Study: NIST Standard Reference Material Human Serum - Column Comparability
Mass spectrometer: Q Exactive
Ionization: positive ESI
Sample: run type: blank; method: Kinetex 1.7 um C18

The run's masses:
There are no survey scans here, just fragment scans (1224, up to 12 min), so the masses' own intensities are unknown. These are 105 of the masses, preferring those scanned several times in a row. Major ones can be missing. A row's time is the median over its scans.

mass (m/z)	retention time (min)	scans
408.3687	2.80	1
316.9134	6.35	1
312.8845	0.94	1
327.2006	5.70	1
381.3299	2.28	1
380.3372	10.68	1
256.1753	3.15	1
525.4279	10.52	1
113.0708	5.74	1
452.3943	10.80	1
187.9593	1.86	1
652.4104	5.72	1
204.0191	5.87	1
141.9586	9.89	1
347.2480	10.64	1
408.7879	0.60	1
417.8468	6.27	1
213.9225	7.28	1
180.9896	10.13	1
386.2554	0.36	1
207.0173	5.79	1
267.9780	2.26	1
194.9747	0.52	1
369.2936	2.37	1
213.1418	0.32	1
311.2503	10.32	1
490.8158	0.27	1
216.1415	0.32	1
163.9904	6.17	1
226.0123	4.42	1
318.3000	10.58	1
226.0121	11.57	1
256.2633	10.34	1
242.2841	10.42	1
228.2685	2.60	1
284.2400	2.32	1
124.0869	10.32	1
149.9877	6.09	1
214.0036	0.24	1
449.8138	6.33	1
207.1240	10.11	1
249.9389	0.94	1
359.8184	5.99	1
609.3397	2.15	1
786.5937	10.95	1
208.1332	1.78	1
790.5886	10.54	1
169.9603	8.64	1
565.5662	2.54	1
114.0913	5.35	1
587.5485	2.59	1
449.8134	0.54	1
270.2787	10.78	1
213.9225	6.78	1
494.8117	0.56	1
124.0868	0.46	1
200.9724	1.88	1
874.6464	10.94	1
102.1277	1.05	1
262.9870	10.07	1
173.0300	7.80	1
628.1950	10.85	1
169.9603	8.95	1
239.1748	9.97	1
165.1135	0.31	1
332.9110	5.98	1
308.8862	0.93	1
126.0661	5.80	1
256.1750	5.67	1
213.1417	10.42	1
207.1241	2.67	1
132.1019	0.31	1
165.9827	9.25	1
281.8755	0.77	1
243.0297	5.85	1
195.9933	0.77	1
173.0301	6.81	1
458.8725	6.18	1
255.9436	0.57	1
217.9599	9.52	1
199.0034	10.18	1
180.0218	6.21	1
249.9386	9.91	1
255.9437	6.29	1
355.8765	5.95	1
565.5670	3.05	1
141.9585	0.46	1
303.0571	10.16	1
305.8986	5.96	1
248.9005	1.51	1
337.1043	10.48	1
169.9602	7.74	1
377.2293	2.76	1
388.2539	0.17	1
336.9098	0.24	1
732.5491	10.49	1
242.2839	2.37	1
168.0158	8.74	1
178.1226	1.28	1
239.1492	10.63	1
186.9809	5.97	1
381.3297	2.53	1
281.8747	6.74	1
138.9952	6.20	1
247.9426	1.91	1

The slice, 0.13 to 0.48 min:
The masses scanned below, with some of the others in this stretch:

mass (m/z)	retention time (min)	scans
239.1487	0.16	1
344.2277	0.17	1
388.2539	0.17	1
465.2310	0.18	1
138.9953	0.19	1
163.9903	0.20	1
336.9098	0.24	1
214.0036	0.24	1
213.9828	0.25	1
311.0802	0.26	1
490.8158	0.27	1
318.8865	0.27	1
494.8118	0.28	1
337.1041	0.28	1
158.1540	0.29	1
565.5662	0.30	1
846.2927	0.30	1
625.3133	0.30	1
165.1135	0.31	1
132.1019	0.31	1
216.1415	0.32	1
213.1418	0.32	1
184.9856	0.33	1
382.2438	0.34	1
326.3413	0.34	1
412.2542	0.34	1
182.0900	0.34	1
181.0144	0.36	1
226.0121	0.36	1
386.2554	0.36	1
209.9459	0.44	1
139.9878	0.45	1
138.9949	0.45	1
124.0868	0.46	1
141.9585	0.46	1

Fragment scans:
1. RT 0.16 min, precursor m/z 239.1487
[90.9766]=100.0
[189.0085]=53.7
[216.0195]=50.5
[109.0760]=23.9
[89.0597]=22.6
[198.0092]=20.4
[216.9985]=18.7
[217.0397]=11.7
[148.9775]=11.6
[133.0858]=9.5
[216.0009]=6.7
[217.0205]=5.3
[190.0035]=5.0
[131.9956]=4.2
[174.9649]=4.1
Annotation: Tentative composition C10H23O6+. The call may need more than this one scan. Much of the strong signal is not assigned to this ion.

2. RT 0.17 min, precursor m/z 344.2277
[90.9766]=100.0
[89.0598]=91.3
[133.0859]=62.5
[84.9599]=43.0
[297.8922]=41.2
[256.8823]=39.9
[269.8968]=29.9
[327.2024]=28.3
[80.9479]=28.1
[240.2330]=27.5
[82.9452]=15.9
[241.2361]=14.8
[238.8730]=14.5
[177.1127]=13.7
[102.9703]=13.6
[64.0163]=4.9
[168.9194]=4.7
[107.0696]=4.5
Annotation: Tentative composition C14H34NO8+. Much of the strong signal is not assigned to this ion.

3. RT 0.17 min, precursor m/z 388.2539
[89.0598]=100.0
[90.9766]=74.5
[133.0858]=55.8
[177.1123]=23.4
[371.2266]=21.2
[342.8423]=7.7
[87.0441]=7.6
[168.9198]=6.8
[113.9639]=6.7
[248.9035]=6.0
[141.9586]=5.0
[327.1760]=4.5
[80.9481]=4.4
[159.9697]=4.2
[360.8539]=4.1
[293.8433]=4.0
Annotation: [M+NH4]+ of C16H34O9, probably Octaethylene glycol, OCCOCCOCCOCCOCCOCCOCCOCCO.
Possible structures for C16H34O9 [M+NH4]+ (probability): Octaethylene glycol, OCCOCCOCCOCCOCCOCCOCCOCCO, p=0.86; other, p=0.14
Peak formulas, by exact mass: 371.2266 = C16H35O9+ (NH3 lost); 177.1123 = C8H17O4+ from *CCOCCOCCOCCO; 133.0858 = C6H13O3+ from *CCOCCOCCO; 89.0598 = C4H9O2+ from *CCOCCO; 87.0441 = C4H7O2+

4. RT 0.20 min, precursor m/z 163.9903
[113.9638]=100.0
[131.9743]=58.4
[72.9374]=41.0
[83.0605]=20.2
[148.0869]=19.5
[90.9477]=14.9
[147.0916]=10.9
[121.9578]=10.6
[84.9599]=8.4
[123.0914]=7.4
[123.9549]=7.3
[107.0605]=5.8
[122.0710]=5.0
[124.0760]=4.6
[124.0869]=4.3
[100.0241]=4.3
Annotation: Reads as inorganic or metal-containing ion.

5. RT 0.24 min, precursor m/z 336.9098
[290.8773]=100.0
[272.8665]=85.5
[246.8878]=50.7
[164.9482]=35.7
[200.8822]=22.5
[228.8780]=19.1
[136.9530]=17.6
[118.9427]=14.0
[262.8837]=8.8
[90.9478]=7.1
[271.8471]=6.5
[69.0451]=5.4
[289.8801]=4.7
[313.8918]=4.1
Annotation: Reads as inorganic or metal-containing ion.

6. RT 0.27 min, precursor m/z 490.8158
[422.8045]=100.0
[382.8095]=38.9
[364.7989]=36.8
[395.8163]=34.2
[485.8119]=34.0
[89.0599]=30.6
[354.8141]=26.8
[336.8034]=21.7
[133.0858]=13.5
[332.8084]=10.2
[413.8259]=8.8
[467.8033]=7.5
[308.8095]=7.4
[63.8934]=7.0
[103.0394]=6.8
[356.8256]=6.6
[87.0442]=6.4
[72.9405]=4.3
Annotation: Reads as inorganic or metal-containing ion.

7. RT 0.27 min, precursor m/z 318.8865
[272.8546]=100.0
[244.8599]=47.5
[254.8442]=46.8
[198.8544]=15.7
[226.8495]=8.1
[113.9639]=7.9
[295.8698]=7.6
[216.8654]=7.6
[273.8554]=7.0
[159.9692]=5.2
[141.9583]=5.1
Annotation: Reads as inorganic or metal-containing ion.

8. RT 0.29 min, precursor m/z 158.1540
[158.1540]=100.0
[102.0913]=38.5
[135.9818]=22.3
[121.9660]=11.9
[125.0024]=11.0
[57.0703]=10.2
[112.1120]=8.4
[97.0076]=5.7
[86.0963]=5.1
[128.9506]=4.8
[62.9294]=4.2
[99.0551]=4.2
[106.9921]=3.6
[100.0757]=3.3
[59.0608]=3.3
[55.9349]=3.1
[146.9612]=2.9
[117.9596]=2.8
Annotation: Likely formula C9H19NO ([M+H]+, ion C9H20NO+).

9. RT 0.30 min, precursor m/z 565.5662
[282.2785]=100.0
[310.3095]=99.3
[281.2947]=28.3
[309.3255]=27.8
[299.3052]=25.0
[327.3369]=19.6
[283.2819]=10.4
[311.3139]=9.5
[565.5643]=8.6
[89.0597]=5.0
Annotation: Tentatively N-[2-(hexadecanoylamino)ethyl]octadecanamide, CCCCCCCCCCCCCCCCCC(=O)NCCNC(=O)CCCCCCCCCCCCCCC or a related isomer (C36H72N2O2, [M+H]+). Likely class: Fatty Acyls.
Possible structures for C36H72N2O2 [M+H]+ (probability): N-[2-(hexadecanoylamino)ethyl]octadecanamide, CCCCCCCCCCCCCCCCCC(=O)NCCNC(=O)CCCCCCCCCCCCCCC, p=0.43; other, p=0.57
Peak formulas, by exact mass: 565.5643 = C36H73N2O2+ precursor; 327.3369 = C20H43N2O+; 310.3095 = C20H40NO+; 309.3255 = C20H41N2+; 299.3052 = C18H39N2O+; 282.2785 = C18H36NO+; 281.2947 = C18H37N2+

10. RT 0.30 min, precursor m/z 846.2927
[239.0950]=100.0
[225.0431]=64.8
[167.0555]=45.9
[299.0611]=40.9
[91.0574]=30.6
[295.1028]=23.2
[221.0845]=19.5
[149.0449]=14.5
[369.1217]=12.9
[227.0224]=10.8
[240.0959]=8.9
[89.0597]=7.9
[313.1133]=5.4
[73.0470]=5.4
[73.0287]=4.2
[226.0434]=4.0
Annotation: Reads as siloxane background ion.

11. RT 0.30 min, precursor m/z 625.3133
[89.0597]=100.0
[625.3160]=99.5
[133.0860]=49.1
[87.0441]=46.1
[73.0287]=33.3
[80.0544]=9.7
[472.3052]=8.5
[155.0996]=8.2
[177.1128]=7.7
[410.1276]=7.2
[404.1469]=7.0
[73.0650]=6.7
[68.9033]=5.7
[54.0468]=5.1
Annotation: Unassigned.

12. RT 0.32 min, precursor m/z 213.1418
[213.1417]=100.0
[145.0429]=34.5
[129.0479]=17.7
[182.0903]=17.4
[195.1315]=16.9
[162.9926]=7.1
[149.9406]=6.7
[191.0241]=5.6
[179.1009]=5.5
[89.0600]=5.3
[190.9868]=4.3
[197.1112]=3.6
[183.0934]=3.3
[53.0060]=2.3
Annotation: Neutral losses: H2O to 195.1315.

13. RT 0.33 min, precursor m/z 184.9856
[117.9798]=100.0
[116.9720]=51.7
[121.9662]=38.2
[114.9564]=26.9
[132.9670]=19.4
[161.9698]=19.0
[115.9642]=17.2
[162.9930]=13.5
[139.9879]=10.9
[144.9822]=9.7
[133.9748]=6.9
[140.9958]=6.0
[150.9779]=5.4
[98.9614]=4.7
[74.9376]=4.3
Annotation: Reads as inorganic or metal-containing ion.

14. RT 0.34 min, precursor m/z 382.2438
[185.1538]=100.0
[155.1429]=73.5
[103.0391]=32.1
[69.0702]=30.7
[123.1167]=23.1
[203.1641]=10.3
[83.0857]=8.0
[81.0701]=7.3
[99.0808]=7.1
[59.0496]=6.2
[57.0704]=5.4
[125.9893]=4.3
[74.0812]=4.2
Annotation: Likely formula C17H32O8 ([M+NH4]+, ion C17H36NO8+).
Peak formulas, by exact mass: 203.1641 = C11H23O3+; 185.1538 = C11H21O2+; 155.1429 = C10H19O+; 123.1167 = C9H15+; 103.0391 = C4H7O3+; 99.0808 = C6H11O+; 83.0857 = C6H11+; 81.0701 = C6H9+; 69.0702 = C5H9+; 59.0496 = C3H7O+; 57.0704 = C4H9+

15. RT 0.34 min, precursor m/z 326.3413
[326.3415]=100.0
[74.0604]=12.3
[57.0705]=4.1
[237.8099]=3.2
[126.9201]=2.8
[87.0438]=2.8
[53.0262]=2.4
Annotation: Tentative composition C21H44NO+.
Peak formulas, by exact mass: 326.3415 = C21H44NO+ precursor; 74.0604 = C3H8NO+; 57.0705 = C4H9+

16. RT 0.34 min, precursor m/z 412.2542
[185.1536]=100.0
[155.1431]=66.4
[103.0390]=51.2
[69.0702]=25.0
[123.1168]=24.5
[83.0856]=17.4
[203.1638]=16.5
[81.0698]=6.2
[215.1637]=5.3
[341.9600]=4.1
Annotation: Likely formula C18H34O9 ([M+NH4]+, ion C18H38NO9+).
Peak formulas, by exact mass: 215.1637 = C12H23O3+; 203.1638 = C11H23O3+; 185.1536 = C11H21O2+; 155.1431 = C10H19O+; 123.1168 = C9H15+; 103.0390 = C4H7O3+; 83.0856 = C6H11+; 81.0698 = C6H9+; 69.0702 = C5H9+

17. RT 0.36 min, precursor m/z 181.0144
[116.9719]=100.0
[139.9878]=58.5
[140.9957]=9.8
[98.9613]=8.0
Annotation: Reads as inorganic or metal-containing ion.

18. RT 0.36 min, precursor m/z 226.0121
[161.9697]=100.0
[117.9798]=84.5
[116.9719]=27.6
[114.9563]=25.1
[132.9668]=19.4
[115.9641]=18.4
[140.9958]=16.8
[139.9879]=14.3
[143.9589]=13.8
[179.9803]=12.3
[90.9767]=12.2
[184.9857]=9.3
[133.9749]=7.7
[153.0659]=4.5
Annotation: Reads as inorganic or metal-containing ion.

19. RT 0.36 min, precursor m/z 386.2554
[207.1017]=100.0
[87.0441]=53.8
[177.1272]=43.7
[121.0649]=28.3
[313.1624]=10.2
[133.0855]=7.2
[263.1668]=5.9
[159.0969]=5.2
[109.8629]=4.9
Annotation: [M+NH4]+ of C20H32O6, probably Cc1cc(CCC(=O)OCCOCCOCCO)cc(C(C)(C)C)c1O. Likely class: Benzene and substituted derivatives.
Possible structures for C20H32O6 [M+NH4]+ (probability): Cc1cc(CCC(=O)OCCOCCOCCO)cc(C(C)(C)C)c1O, p=0.79; other, p=0.21
Peak formulas, by exact mass: 207.1017 = C12H15O3+; 177.1272 = C12H17O+ from *Cc1cc(C)c(O)c(C(C)(C)C)c1; 133.0855 = C6H13O3+ from *CCOCCOCCO; 121.0649 = C8H9O+; 87.0441 = C4H7O2+

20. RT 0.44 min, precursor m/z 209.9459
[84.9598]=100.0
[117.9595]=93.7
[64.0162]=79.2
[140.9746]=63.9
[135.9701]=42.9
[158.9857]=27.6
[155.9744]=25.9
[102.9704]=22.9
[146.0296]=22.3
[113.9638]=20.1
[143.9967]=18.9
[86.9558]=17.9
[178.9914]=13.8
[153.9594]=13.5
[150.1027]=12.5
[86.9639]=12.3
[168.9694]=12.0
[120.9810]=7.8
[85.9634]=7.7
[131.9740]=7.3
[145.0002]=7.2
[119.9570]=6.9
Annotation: Reads as inorganic or metal-containing ion.

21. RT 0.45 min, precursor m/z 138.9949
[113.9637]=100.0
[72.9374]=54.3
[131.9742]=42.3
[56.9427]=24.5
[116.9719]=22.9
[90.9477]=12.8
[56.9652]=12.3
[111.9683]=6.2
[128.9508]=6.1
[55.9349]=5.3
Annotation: Reads as inorganic or metal-containing ion.

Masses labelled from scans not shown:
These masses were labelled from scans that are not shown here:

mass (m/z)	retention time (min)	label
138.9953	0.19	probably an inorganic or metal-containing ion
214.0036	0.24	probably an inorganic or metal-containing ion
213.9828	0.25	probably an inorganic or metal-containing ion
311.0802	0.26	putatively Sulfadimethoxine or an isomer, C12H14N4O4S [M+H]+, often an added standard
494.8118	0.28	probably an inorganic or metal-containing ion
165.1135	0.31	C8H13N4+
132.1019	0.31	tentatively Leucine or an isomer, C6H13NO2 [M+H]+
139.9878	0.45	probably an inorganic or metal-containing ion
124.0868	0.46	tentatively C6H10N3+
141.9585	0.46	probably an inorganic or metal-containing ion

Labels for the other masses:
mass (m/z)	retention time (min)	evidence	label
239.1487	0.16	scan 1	tentatively C10H23O6+ (the spectrum may be mixed)
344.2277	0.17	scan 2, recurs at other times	tentatively C14H34NO8+ (the spectrum may be mixed) (perhaps background, or a peak's tail)
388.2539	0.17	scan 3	likely Octaethylene glycol, C16H34O9 [M+NH4]+, usually a lab contaminant
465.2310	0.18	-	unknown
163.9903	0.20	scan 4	probably an inorganic or metal-containing ion
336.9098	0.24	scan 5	probably an inorganic or metal-containing ion
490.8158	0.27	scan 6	probably an inorganic or metal-containing ion
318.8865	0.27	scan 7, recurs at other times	probably an inorganic or metal-containing ion (perhaps background, or a peak's tail)
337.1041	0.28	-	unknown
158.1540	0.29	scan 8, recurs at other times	probably C9H19NO [M+H]+ (perhaps background, or a peak's tail)
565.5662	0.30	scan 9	tentatively N-[2-(hexadecanoylamino)ethyl]octadecanamide or an isomer, C36H72N2O2 [M+H]+, usually a lab contaminant
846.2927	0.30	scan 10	probably a siloxane background ion
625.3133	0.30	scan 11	unknown
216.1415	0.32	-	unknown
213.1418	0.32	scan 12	unknown
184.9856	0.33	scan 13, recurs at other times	probably an inorganic or metal-containing ion (perhaps background, or a peak's tail)
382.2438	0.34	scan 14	probably C17H32O8 [M+NH4]+
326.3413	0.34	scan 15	tentatively C21H44NO+
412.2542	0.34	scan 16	probably C18H34O9 [M+NH4]+
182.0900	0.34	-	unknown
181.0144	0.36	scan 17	probably an inorganic or metal-containing ion
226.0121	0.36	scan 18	probably an inorganic or metal-containing ion
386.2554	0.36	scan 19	likely Cc1cc(CCC(=O)OCCOCCOCCO)cc(C(C)(C)C)c1O, C20H32O6 [M+NH4]+, usually a lab contaminant
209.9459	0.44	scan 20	probably an inorganic or metal-containing ion
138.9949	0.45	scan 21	probably an inorganic or metal-containing ion